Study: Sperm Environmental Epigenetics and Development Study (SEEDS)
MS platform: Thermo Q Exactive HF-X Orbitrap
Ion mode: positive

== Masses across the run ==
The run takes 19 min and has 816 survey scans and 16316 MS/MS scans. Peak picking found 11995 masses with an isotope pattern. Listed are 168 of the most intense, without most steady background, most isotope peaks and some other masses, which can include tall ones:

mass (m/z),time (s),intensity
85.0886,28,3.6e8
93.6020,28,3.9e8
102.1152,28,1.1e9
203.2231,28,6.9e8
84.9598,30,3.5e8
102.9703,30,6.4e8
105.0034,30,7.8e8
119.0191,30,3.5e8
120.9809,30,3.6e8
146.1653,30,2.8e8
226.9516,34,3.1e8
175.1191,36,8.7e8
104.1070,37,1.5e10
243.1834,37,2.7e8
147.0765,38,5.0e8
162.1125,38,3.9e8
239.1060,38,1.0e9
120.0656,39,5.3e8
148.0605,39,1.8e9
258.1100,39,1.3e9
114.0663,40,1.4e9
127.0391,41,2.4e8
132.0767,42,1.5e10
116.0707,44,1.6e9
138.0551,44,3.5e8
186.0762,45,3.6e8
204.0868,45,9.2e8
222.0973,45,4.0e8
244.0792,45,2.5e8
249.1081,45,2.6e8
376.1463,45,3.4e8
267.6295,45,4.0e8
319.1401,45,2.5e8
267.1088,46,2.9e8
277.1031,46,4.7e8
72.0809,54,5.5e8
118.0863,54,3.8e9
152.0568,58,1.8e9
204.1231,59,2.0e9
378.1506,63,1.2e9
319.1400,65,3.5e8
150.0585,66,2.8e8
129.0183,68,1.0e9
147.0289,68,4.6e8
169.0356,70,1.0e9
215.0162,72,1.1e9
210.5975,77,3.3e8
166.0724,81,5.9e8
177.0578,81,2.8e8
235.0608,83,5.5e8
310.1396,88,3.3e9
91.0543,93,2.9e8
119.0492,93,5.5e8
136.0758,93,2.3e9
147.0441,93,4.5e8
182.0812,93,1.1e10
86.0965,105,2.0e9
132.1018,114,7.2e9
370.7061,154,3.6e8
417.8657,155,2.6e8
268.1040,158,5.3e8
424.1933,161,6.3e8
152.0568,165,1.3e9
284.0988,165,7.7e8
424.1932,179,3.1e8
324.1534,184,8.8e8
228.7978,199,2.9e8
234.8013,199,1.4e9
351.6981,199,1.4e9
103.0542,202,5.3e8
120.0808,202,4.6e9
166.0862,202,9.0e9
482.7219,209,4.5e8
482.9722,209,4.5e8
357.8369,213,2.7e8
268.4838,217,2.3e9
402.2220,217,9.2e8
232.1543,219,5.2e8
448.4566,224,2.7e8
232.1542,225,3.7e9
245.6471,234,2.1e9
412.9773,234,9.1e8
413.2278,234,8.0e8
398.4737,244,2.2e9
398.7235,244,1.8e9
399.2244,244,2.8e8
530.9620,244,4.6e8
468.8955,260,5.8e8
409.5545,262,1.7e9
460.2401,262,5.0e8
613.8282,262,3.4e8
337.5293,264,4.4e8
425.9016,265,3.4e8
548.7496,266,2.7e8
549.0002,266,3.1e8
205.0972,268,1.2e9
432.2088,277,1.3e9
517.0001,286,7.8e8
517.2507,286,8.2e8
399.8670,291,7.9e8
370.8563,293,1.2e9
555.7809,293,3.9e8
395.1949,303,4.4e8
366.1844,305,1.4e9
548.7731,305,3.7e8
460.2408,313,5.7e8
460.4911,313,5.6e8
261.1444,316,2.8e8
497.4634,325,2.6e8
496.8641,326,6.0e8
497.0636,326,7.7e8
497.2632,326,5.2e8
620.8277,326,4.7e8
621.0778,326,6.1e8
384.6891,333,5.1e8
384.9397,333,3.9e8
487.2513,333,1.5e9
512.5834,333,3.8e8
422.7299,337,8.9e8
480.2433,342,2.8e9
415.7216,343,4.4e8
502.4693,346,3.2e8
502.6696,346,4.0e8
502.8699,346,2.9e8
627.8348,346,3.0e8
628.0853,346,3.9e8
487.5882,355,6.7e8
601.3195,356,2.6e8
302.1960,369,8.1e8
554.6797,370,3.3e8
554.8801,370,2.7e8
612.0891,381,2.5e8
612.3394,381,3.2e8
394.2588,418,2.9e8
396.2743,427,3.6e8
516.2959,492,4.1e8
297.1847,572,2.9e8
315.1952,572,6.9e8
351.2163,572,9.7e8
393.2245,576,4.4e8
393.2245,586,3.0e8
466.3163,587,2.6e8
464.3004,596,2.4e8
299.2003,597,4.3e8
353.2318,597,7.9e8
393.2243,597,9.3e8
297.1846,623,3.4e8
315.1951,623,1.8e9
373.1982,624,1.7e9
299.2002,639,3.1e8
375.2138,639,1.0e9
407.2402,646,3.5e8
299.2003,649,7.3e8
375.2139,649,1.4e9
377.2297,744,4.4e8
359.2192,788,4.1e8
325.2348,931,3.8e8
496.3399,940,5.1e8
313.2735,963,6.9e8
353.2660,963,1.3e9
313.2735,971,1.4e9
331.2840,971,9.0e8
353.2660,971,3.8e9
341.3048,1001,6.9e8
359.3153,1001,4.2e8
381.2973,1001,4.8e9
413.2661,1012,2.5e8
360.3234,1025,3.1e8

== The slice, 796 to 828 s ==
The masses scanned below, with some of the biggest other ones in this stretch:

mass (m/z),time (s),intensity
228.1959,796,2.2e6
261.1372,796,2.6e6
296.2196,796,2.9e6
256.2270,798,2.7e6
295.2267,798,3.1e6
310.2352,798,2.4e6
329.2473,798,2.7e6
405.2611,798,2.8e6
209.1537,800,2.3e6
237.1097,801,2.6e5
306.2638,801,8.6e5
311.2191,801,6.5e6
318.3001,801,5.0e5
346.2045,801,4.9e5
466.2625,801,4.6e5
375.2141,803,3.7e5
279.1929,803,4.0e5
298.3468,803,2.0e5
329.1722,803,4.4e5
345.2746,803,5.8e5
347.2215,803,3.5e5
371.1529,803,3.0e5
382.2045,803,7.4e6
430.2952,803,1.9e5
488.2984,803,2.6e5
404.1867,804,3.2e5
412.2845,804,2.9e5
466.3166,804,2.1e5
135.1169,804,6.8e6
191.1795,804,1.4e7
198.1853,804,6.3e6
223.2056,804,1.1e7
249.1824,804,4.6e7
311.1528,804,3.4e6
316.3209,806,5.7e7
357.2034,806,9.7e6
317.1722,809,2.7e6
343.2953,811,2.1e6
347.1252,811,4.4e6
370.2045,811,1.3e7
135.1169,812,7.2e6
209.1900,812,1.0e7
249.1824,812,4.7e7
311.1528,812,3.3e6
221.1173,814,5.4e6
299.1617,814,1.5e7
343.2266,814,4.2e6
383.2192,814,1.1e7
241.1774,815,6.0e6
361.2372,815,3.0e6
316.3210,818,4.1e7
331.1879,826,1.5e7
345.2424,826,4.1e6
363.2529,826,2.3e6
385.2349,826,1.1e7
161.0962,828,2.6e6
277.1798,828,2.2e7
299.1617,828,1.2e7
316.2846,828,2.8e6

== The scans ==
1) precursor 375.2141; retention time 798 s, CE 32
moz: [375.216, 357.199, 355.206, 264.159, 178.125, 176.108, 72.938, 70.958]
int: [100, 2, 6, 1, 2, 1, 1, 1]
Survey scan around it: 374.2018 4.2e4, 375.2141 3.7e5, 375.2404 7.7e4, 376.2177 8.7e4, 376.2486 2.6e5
The ion is C20H32NaO5+. This scan alone may not settle the call.

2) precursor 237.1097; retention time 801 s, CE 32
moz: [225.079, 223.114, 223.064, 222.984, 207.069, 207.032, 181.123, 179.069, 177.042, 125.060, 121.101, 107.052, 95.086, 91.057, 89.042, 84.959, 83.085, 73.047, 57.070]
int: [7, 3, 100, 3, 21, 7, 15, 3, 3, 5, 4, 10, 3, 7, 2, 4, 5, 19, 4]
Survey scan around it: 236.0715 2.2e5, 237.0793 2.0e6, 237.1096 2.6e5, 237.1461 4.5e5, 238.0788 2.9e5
Likely siloxane background ion. (p = 0.95) The spectrum may be mixed.

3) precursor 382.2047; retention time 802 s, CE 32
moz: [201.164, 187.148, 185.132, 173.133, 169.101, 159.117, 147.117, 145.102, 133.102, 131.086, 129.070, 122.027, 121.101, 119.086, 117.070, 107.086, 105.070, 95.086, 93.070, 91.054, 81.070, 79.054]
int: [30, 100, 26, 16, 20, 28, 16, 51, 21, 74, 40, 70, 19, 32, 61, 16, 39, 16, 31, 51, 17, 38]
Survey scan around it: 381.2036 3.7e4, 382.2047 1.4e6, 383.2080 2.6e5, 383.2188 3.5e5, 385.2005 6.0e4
Ion C20H32NO4S+, likely [M+H]+ of C20H31NO4S; structure open. (p = 0.78).
Peak assignments: 79.054: C6H7+; 81.070: C6H9+; 91.054: C7H7+; 93.070: C7H9+; 95.086: C7H11+; 105.070: C8H9+; 107.086: C8H11+; 117.070: C9H9+; 119.086: C9H11+; 121.101: C9H13+; 122.027: C3H8NO2S+; 129.070: C10H9+; 131.086: C10H11+; 133.102: C10H13+; 145.102: C11H13+; 147.117: C11H15+; 159.117: C12H15+; 169.101: C13H13+; 173.133: C13H17+; 185.132: C14H17+ loss of C6H15NO4S; 187.148: C14H19+ loss of C6H13NO4S; 201.164: C15H21+ loss of C5H11NO4S

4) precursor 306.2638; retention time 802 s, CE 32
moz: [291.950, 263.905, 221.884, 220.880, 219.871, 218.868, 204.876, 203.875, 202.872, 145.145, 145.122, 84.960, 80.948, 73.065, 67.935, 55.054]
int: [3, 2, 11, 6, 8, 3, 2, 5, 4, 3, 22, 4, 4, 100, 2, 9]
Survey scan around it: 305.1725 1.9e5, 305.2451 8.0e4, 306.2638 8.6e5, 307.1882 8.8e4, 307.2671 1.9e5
Tentative composition C16H36NO4+. Another ion of the same compound would help confirm this. (p = 0.72).
Peak assignments: 55.054: C4H7+; 73.065: C4H9O+; 145.122: C8H17O2+ loss of C8H19NO2

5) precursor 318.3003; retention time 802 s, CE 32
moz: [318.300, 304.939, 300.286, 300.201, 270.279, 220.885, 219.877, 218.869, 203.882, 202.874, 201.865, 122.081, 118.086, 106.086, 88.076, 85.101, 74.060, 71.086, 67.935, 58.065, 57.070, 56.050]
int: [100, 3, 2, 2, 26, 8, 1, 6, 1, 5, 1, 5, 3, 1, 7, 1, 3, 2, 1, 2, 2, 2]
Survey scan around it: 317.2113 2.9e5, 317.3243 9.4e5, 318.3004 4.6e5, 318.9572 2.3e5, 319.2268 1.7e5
Ion C18H40NO3+, likely [M+H]+ of C18H39NO3; structure open. (p = 0.80).
Peak assignments: 56.050: C3H6N+; 57.070: C4H9+; 58.065: C3H8N+; 71.086: C5H11+; 74.060: C3H8NO+; 85.101: C6H13+; 88.076: C4H10NO+; 106.086: C4H12NO2+; 118.086: C5H12NO2+; 122.081: C4H12NO3+ loss of C14H28; 270.279: C17H36NO+ loss of CH4O2; 318.300: C18H40NO3+ (precursor)
Structure candidates for C18H39NO3 [M+H]+, most likely first: N,N-bis(2-hydroxyethyl)tetradecan-1-amine oxide, CCCCCCCCCCCCCC[N+]([O-])(CCO)CCO, p=0.43; none of these, p=0.57

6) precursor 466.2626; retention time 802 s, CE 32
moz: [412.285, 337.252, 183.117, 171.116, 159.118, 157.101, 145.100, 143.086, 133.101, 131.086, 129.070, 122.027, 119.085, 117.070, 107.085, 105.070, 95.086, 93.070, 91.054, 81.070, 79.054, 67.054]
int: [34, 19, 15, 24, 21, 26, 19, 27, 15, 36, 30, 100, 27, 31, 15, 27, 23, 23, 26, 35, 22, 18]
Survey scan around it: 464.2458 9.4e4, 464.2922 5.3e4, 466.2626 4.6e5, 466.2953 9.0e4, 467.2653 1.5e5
Formula candidates: C25H40NO5S+ 0.68. Under C25H40NO5S+: assigned product ions: 337.252 C24H33O+, 183.117 C14H15+, 171.116 C13H15+, 159.118 C12H15+, 157.101 C12H13+, 145.100 C11H13+, 143.086 C11H11+, 133.101 C10H13+, 131.086 C10H11+, 129.070 C10H9+, 122.027 C3H8NO2S+, 119.085 C9H11+, 117.070 C9H9+, 107.085 C8H11+, 105.070 C8H9+, 95.086 C7H11+, 93.070 C7H9+, 91.054 C7H7+, 81.070 C6H9+, 79.054 C6H7+, 67.054 C5H7+. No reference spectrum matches.

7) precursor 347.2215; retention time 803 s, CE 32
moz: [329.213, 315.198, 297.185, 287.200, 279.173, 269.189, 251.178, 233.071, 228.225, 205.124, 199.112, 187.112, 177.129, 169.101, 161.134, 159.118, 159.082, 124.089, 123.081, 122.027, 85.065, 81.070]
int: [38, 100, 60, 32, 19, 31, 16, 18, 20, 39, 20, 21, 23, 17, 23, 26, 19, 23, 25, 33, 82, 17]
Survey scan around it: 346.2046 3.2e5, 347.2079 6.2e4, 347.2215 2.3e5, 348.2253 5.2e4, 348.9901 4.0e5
Mass differences fit C2H4O2 to 287.200. Fragments with one fitting formula: 169.101 C13H13+, 123.081 C8H11O+, 85.065 C5H9O+, 81.070 C6H9+. No formula scored well. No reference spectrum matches.

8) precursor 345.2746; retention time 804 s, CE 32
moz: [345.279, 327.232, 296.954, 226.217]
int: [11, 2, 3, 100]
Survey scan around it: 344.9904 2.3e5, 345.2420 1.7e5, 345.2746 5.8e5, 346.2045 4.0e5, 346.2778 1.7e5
Tentative composition C18H37N2O4+. (p = 0.60). Likely class: Carboxylic acids and derivatives.
Peak assignments: 226.217: C14H28NO+ loss of C4H9NO3; 345.279: C18H37N2O4+ (precursor)
Structure candidates for C18H36N2O4 [M+H]+, most likely first: CCCCCCCCCCCC(=O)NCCN(CCO)CC(=O)O, p=0.35; none of these, p=0.65

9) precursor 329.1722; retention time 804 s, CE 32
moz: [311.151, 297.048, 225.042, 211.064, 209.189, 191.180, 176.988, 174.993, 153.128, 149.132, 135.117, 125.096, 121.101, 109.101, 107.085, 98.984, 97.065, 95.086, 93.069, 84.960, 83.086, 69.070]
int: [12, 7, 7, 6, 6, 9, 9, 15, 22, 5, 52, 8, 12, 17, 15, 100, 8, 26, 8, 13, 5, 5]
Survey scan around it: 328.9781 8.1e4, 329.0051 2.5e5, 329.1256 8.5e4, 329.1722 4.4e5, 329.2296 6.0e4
The ion is C18H26NaO4+. Another ion of the same compound would help confirm this. (p = 0.96).
Peak assignments: 69.070: C5H9+; 83.086: C6H11+; 93.069: C7H9+; 95.086: C7H11+; 97.065: C6H9O+; 107.085: C8H11+; 109.101: C8H13+; 121.101: C9H13+; 125.096: C8H13O+; 135.117: C10H15+ loss of C8H11NaO4; 149.132: C11H17+ loss of C7H9NaO4; 153.128: C10H17O+ loss of C8H9NaO3; 191.180: C14H23+ loss of C4H3NaO4

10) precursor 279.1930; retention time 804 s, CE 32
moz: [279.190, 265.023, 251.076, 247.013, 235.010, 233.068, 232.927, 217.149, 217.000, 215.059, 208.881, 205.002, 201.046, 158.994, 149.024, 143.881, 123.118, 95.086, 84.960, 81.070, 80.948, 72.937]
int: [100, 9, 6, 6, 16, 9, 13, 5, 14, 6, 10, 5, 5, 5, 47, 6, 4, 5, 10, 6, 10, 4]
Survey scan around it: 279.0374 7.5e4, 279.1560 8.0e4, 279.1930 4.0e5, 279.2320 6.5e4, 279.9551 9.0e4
Fragments with one fitting formula: 95.086 C7H11+, 81.070 C6H9+. No formula scored well. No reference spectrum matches.

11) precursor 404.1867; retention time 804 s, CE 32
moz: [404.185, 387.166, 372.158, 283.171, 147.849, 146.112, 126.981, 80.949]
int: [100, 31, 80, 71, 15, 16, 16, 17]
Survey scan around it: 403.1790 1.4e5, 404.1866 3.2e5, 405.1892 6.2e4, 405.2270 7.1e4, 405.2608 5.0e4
Tentative composition C20H31NNaO4S+. Another ion of the same compound would help confirm this.

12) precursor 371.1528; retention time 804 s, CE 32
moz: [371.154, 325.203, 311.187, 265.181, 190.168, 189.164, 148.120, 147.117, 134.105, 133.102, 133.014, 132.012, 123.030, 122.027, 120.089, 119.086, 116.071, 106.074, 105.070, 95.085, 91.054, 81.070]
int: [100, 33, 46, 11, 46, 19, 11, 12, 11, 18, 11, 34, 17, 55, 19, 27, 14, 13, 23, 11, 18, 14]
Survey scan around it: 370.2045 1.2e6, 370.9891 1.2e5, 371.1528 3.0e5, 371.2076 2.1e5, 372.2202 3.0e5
Fragments with one fitting formula: 147.117 C11H15+, 133.102 C10H13+, 119.086 C9H11+, 116.071 C5H10NO2+, 105.070 C8H9+, 95.085 C7H11+, 91.054 C7H7+, 81.070 C6H9+. Often a marker: 91.054 (benzyl or tropylium); isomers are possible. No formula scored well. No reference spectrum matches. The spectrum may be mixed.

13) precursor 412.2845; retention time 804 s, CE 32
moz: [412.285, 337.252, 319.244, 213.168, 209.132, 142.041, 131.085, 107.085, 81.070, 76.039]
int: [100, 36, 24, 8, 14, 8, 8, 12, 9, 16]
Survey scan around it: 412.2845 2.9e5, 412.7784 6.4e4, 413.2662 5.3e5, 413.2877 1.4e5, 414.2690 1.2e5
Tentative composition C26H38NO3+. (p = 0.76).
Peak assignments: 76.039: C2H6NO2+; 81.070: C6H9+; 107.085: C8H11+; 131.085: C10H11+; 142.041: C10H6O+•; 209.132: C16H17+; 337.252: C24H33O+ loss of C2H5NO2; 412.285: C26H38NO3+ (precursor)
Structure candidates for C26H41NO5 [M+H-2H2O]+, most likely first: 7-oxo-glycolithocholate, CC(CCC(=O)NCC(=O)O)C1CCC2C3C(=O)CC4CC(O)CCC4(C)C3CCC12C, p=0.09; CC(CCC(=O)NCC(=O)O)C1CCC2C3CCC4CC(=O)CCC4(C)C3CC(O)C12C (in silico), p=0.06; none of these, p=0.85

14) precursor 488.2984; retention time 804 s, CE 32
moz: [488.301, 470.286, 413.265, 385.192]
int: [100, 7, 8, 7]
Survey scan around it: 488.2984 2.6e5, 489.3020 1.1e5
The ion is C26H43NNaO6+. This scan alone may not settle the call.

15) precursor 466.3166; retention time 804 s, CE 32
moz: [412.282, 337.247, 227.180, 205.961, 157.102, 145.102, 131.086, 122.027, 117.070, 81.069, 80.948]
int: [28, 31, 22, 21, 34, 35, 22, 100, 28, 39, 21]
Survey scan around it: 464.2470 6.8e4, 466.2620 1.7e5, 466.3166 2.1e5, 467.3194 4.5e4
Tentative composition C26H44NO6+. (p = 0.85).
Peak assignments: 81.069: C6H9+; 117.070: C9H9+; 131.086: C10H11+; 145.102: C11H13+; 227.180: C17H23+; 412.282: C23H40O6+•

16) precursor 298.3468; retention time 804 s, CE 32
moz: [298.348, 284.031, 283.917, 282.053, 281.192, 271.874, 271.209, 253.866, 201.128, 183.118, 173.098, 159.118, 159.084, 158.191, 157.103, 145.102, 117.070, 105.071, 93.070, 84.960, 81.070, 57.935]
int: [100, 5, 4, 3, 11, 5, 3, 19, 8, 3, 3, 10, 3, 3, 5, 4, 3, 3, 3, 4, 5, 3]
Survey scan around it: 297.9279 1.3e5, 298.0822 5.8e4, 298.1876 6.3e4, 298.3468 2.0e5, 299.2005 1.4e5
Tentative composition C20H44N+. The spectrum may be mixed.

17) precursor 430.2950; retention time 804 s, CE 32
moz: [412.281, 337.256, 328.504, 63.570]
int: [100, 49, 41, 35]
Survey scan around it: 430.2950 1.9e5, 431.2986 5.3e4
The ion is C26H40NO4+. This scan alone may not settle the call.

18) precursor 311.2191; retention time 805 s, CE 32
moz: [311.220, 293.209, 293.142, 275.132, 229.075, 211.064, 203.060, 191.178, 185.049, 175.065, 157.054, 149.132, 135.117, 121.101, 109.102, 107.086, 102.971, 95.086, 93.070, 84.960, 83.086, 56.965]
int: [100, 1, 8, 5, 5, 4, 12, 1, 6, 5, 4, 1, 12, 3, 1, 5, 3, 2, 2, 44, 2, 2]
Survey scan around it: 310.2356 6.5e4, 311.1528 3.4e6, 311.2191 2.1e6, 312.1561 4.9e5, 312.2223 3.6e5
Fragments with one fitting formula: 107.086 C8H11+. No formula scored well. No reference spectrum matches. The spectrum may be mixed.

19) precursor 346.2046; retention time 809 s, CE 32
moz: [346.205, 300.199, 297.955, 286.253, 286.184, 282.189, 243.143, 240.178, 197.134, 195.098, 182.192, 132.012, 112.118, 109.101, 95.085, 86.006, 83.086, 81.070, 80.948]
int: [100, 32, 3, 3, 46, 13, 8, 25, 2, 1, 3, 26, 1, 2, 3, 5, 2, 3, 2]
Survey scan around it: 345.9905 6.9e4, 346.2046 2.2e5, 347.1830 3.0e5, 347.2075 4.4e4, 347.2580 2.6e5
Ion C17H32NO4S+, likely [M+H]+ of C17H31NO4S; structure open. (p = 0.87).
Peak assignments: 81.070: C6H9+; 83.086: C6H11+; 86.006: C3H4NS+; 95.085: C7H11+; 109.101: C8H13+; 132.012: C4H6NO2S+; 240.178: C14H26NS+ loss of C3H6O4; 282.189: C16H28NOS+ loss of CH2O2 + H2O; 286.184: C15H28NO2S+ loss of C2H4O2; 300.199: C16H30NO2S+ loss of CH2O2; 346.205: C17H32NO4S+ (precursor)

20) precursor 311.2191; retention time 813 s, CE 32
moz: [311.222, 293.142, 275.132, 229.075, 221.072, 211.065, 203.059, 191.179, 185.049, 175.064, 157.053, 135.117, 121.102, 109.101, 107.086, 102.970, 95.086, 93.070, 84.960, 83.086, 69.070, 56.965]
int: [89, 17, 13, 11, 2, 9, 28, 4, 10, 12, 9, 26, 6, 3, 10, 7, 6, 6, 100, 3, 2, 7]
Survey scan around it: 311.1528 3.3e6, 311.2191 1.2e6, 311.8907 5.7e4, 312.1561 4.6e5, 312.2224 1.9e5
Fragments with one fitting formula: 107.086 C8H11+, 95.086 C7H11+, 93.070 C7H9+. No formula scored well. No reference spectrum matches. The spectrum may be mixed.

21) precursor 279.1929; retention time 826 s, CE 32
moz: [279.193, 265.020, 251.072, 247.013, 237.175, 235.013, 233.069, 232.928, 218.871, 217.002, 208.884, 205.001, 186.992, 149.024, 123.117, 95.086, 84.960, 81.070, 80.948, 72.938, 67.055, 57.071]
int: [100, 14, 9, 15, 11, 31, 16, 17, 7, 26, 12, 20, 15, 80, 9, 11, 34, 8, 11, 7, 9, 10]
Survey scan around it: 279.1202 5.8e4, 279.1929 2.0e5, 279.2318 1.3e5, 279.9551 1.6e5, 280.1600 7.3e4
Fragments with one fitting formula: 123.117 C9H15+, 95.086 C7H11+, 81.070 C6H9+, 67.055 C5H7+. No formula scored well. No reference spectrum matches. The spectrum may be mixed.

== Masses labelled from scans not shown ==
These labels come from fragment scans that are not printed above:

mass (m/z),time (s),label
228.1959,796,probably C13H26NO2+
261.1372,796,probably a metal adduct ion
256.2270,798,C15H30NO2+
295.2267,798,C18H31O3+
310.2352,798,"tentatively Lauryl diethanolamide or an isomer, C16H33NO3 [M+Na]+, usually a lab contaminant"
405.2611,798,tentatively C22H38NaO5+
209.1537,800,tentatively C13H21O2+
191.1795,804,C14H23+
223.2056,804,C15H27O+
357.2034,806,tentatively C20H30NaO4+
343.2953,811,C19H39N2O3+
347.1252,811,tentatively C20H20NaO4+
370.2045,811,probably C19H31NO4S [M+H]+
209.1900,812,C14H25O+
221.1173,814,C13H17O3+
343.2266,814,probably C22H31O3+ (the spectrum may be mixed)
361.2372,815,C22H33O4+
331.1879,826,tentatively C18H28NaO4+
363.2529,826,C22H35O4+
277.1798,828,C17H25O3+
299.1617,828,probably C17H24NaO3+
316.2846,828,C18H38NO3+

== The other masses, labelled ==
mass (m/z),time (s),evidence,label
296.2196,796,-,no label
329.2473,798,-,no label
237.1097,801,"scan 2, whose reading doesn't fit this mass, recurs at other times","no label (perhaps background, or a peak's tail)"
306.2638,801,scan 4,tentatively C16H36NO4+
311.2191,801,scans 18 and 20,no label
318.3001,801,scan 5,probably C18H39NO3 [M+H]+
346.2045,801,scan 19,probably C17H31NO4S [M+H]+
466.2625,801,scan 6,no label
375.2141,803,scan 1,probably C20H32NaO5+
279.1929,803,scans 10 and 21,no label
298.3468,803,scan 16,tentatively C20H44N+ (the spectrum may be mixed)
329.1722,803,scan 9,probably C18H26NaO4+
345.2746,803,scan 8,tentatively C18H37N2O4+
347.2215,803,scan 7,no label
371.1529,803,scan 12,no label
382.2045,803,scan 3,probably C20H31NO4S [M+H]+
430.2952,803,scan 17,probably C26H40NO4+
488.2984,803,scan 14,probably C26H43NNaO6+
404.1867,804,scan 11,tentatively C20H31NNaO4S+
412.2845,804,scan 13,tentatively C26H38NO3+
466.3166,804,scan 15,tentatively C26H44NO6+
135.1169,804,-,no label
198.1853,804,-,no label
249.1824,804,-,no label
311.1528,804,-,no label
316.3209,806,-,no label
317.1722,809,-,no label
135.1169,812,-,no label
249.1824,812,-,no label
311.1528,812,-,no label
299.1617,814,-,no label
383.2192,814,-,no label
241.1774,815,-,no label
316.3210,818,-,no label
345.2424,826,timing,probably [M+H-H2O]+ of the molecule that gives 363.2529 (C22H34O4)
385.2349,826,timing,probably [M+Na]+ of the molecule that gives 363.2529 (C22H34O4)
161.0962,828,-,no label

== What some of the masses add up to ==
- At 826 s, 3 masses probably come from one molecule, C22H34O4: 363.2529 [M+H]+, 385.2349 [M+Na]+ and 345.2424 [M+H-H2O]+.